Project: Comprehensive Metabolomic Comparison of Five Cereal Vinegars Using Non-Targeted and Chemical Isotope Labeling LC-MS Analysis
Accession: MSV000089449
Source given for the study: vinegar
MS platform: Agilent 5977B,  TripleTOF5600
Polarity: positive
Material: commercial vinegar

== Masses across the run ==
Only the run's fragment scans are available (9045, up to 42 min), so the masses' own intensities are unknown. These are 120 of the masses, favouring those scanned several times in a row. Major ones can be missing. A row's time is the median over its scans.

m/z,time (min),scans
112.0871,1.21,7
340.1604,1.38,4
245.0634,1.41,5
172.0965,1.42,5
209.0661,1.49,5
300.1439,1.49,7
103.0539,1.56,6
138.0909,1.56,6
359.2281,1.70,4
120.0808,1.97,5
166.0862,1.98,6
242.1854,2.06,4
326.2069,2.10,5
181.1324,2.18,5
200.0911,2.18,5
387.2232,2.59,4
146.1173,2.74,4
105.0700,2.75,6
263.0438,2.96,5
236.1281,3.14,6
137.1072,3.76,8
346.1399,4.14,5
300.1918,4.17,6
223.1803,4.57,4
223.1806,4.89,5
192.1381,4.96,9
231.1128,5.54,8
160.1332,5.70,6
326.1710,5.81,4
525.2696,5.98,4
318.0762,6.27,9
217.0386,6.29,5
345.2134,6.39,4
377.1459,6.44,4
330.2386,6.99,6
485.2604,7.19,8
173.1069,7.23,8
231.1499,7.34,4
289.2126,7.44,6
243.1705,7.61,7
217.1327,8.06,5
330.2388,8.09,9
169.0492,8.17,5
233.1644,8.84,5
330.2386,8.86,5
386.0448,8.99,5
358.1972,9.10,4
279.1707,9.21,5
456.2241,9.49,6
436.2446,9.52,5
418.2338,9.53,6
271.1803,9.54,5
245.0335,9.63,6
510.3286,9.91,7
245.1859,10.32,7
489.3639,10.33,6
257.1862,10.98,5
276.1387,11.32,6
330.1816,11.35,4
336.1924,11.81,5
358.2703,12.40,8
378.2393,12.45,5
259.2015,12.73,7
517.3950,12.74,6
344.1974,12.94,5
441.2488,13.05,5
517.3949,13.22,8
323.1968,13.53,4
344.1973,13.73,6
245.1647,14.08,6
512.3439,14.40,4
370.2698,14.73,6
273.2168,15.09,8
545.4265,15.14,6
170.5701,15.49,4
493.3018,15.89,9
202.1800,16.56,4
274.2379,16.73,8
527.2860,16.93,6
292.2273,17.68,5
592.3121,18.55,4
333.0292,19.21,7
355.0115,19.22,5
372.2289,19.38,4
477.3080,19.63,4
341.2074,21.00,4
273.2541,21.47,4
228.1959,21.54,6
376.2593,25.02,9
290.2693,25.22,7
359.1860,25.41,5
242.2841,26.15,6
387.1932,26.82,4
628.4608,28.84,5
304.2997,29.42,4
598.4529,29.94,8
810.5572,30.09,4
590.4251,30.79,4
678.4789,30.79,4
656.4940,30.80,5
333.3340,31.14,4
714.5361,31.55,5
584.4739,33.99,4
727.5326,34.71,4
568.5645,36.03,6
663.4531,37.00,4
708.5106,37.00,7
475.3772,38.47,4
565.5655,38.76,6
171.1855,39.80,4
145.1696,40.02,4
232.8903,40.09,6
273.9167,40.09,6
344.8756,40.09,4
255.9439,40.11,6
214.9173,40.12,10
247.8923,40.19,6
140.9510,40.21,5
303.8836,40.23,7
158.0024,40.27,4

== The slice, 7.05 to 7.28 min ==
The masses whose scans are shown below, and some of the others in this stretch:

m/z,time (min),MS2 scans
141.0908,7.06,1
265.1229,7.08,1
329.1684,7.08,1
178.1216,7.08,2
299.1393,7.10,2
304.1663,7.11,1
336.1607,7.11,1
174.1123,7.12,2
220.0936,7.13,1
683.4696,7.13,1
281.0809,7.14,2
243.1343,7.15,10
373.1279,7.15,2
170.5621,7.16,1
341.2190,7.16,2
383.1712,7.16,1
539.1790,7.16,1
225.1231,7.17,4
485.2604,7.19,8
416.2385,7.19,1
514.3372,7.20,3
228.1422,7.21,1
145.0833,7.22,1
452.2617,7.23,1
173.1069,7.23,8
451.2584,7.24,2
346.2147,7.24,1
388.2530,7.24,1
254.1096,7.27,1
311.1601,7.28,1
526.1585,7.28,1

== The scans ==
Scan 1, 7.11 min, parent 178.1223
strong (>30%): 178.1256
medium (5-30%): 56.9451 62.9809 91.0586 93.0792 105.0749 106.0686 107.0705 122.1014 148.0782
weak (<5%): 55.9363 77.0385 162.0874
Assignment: Small ions: 77.0385 C6H5+. Formula: undetermined. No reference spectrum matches.

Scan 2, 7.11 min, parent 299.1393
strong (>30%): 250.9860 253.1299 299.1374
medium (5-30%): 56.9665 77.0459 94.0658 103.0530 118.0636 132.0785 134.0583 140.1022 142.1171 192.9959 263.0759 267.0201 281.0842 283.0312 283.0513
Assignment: Ion C17H19N2O3+, likely [M+H]+ of C17H18N2O3; structure open.

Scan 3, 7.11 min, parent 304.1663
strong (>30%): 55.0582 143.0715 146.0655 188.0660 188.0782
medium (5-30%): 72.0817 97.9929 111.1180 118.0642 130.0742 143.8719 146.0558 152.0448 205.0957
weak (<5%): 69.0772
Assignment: Best ion formula, uncertain: C16H22N3O3+. Some main peaks are unassigned, so the spectrum may be mixed.

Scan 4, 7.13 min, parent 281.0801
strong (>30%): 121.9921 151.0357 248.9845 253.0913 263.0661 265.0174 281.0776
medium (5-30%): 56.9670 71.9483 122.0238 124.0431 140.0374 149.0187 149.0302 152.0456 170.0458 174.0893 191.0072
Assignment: Best ion formula, uncertain: C17H13O4+. Some main peaks are unassigned, so the spectrum may be mixed.

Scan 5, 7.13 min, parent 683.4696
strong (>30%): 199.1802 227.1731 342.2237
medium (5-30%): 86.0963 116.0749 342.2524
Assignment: Ion formula C34H63N6O8+; adduct and structure open.
Fragment ions:
  199.1802: C11H23N2O+
  86.0963: C5H12N+

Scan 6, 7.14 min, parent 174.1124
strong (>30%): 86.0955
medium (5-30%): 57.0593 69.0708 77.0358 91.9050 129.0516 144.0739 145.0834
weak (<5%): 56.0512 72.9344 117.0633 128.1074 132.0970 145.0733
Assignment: Ion C8H16NO3+, likely [M+H]+ of C8H15NO3; structure open. A better scan would help confirm this.
Fragment ions:
  128.1074: C7H14NO+ (CH2O2 lost)
  86.0955: C5H12N+ (C3H4O3 lost)
  69.0708: C5H9+
Structure candidates for C8H15NO3 [M+H]+, most likely first:
  47% N-Acetyl-allo-isoleucine, CCC(C)C(NC(C)=O)C(=O)O
  3% N-acetyl-l-leucine, CC(=O)NC(CC(C)C)C(=O)O
  3% N-acetyl-d-norleucine, CCCCC(NC(C)=O)C(=O)O
  47% other

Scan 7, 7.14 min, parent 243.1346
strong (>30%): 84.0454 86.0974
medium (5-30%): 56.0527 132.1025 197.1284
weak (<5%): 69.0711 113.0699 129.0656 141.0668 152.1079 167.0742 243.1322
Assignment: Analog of Pyroglutamylvaline (CC(C)C(NC(=O)C1CCC(=O)N1)C(=O)O); mass difference +14.0157, +CH2. Ion C11H19N2O4+, neutral C11H18N2O4. Suggests one more CH2 (methylated form or homolog). Treat the relationship as a lead only.
Fragment ions:
  243.1322: C11H19N2O4+ precursor
  197.1284: C10H17N2O2+ (CH2O2 lost)
  152.1079: C9H14NO+ (C2H5NO3 lost)
  132.1025: C6H14NO2+
  129.0656: C5H9N2O2+
  86.0974: C5H12N+
  84.0454: C4H6NO+
  69.0711: C5H9+

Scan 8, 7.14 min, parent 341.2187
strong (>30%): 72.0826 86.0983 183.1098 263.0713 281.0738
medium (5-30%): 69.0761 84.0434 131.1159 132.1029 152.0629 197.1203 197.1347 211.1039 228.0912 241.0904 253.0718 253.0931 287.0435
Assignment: Best ion formula, uncertain: C16H29N4O4+. Some main peaks are unassigned, so the spectrum may be mixed.

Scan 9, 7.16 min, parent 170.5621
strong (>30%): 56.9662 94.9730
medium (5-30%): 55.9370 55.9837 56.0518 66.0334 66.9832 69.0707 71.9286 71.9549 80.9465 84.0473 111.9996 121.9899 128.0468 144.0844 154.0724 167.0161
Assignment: Formula: undetermined. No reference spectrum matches.

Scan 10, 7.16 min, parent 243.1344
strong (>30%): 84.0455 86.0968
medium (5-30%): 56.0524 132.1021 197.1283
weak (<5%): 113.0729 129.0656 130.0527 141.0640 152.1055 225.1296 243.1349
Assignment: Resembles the [M+H]+ spectrum of Pyroglutamylvaline (CC(C)C(NC(=O)C1CCC(=O)N1)C(=O)O, m/z 229.1183); the precursor differs by +CH2. Likely C11H18N2O4, observed as [M+H]+. Reads as one more CH2 (methylated form or homolog). Treat the relationship as a lead only.
Fragment ions:
  243.1349: C11H19N2O4+ precursor
  197.1283: C10H17N2O2+ (CH2O2 lost)
  132.1021: C6H14NO2+
  129.0656: C5H9N2O2+
  86.0968: C5H12N+
  84.0455: C4H6NO+

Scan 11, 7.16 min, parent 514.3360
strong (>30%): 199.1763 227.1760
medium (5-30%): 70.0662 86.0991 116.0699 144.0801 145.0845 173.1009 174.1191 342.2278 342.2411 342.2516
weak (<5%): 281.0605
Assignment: Small ions: 116.0699 C5H10NO2+, 70.0662 C4H8N+. Formula: undetermined. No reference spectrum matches.

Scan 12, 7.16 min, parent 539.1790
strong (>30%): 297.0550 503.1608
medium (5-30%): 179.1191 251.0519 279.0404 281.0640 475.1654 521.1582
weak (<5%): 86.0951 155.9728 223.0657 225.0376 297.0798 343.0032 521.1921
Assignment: Neutral losses: 2 H2O to 503.1608, CH2O2 + H2O to 475.1654. Formula: undetermined. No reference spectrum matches.

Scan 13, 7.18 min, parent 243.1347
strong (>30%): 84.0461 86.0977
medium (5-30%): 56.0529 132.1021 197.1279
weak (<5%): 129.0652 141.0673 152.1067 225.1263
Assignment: Ion formula C11H19N2O4+; adduct and structure open. Some main peaks are unassigned, so the spectrum may be mixed.

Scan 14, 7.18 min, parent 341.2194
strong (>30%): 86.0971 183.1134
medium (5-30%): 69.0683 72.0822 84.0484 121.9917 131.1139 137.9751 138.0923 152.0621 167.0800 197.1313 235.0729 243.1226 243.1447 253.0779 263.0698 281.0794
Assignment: Best ion formula, uncertain: C16H29N4O4+. A better scan would help confirm this.
Fragment ions:
  243.1447: C10H19N4O3+ (C6H10O lost)
  183.1134: C9H15N2O2+
  152.0621: C12H8+•
  138.0923: C8H12NO+
  86.0971: C5H12N+

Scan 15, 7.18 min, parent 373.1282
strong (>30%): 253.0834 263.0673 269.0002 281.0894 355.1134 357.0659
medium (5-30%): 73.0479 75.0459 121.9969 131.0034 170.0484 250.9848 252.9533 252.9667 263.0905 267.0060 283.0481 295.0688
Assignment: Best ion formula, uncertain: C20H21O7+. A better scan would help confirm this. Some main peaks are unassigned, so the spectrum may be mixed.

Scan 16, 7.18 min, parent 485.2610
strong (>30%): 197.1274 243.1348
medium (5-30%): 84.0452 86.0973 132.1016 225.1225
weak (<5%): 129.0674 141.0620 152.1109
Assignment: Best ion formula, uncertain: C22H37N4O8+. Likely class: Carboxylic acids and derivatives.
Fragment ions:
  243.1348: C11H19N2O4+
  225.1225: C11H17N2O3+
  197.1274: C10H17N2O2+
  132.1016: C6H14NO2+
  86.0973: C5H12N+
  84.0452: C4H6NO+

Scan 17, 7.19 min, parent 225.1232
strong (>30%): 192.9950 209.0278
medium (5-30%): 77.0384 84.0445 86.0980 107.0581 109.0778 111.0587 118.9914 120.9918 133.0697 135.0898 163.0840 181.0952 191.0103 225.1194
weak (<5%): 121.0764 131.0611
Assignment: Ion formula C11H17N2O3+; adduct and structure open. Another ion of the same compound would help confirm this. Some main peaks are unassigned, so the spectrum may be mixed.

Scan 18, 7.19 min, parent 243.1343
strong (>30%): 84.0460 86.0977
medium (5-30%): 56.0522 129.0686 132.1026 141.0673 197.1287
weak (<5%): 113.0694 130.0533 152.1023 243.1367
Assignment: Neutral losses: CH2O2 to 197.1287. Small ions: 132.1026 C6H14NO2+, 86.0977 C5H12N+. Possible markers: 86.0977 (leucine or isoleucine immonium). Formula: undetermined. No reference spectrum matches.

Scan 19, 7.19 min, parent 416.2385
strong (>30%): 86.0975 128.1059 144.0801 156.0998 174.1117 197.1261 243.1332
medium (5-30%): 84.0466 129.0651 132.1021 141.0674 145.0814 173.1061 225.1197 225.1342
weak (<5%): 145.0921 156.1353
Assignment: Ion C19H34N3O7+, likely [M+H]+ of C19H33N3O7; structure open.
Fragment ions:
  243.1332: C11H19N2O4+
  225.1342: C9H21O6+
  174.1117: C8H16NO3+
  144.0801: C10H10N+
  132.1021: C6H14NO2+
  129.0651: C5H9N2O2+
  86.0975: C5H12N+

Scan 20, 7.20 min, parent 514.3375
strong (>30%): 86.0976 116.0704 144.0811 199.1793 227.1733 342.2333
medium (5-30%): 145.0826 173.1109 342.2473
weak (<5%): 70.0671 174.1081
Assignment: Small ions: 144.0811 C10H10N+, 116.0704 C5H10NO2+, 86.0976 C5H12N+. Possible markers: 86.0976 (leucine or isoleucine immonium). Formula: undetermined. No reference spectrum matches.

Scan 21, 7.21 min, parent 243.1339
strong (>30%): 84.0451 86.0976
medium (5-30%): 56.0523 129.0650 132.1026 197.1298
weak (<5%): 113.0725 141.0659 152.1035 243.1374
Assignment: Ion formula C11H19N2O4+; adduct and structure open. Likely class: Carboxylic acids and derivatives.
Fragment ions:
  197.1298: C10H17N2O2+ (CH2O2 lost)
  132.1026: C6H14NO2+
  129.0650: C5H9N2O2+
  86.0976: C5H12N+
  84.0451: C4H6NO+

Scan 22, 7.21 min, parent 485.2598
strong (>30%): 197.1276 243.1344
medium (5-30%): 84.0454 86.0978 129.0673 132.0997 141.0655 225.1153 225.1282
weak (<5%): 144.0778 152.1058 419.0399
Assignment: Best ion formula, uncertain: C22H37N4O8+. Likely class: Carboxylic acids and derivatives.
Fragment ions:
  243.1344: C11H19N2O4+
  225.1282: C16H17O+
  197.1276: C10H17N2O2+
  141.0655: C6H9N2O2+
  84.0454: C4H6NO+

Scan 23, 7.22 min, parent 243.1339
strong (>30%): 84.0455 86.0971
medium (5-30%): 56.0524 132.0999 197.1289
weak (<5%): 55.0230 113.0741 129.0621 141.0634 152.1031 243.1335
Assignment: Ion formula C11H19N2O4+; adduct and structure open. Likely class: Carboxylic acids and derivatives.
Fragment ions:
  243.1335: C11H19N2O4+ precursor
  197.1289: C10H17N2O2+ (CH2O2 lost)
  86.0971: C5H12N+
  84.0455: C4H6NO+

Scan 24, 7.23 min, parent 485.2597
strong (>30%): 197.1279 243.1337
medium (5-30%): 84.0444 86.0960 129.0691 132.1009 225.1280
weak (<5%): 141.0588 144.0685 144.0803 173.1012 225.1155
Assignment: Best ion formula, uncertain: C22H37N4O8+. Likely class: Carboxylic acids and derivatives.
Fragment ions:
  243.1337: C11H19N2O4+
  225.1280: C16H17O+
  197.1279: C10H17N2O2+
  144.0803: C10H10N+
  129.0691: C10H9+
  86.0960: C5H12N+
  84.0444: C4H6NO+

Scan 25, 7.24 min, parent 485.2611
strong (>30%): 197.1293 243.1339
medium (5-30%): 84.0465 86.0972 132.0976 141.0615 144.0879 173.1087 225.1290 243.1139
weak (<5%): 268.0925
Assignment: Best ion formula, uncertain: C22H37N4O8+. Likely class: Carboxylic acids and derivatives.
Fragment ions:
  243.1339: C11H19N2O4+
  243.1139: C14H15N2O2+
  225.1290: C16H17O+
  197.1293: C10H17N2O2+
  173.1087: C11H13N2+
  86.0972: C5H12N+

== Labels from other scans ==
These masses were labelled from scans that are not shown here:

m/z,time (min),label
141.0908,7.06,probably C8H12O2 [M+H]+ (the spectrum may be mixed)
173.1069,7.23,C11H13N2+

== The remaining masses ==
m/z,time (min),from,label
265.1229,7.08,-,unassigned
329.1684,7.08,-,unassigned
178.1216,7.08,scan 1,unassigned
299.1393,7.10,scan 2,probably C17H18N2O3 [M+H]+
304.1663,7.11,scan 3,tentatively C16H22N3O3+ (the spectrum may be mixed)
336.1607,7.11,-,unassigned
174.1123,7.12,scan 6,probably C8H15NO3 [M+H]+
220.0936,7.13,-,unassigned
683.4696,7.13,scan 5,C34H63N6O8+
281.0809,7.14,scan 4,tentatively C17H13O4+ (the spectrum may be mixed)
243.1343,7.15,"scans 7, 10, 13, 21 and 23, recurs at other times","probably C11H18N2O4 [M+H]+ (perhaps background, or a peak's tail)"
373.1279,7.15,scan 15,tentatively C20H21O7+ (the spectrum may be mixed)
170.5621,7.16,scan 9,unassigned
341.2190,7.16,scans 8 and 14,tentatively C16H29N4O4+ (the spectrum may be mixed)
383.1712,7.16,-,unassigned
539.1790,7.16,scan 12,unassigned
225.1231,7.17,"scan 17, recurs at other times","probably C11H17N2O3+ (the spectrum may be mixed) (perhaps background, or a peak's tail)"
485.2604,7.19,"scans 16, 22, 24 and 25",tentatively C22H37N4O8+
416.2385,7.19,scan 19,probably C19H33N3O7 [M+H]+
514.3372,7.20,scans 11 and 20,unassigned
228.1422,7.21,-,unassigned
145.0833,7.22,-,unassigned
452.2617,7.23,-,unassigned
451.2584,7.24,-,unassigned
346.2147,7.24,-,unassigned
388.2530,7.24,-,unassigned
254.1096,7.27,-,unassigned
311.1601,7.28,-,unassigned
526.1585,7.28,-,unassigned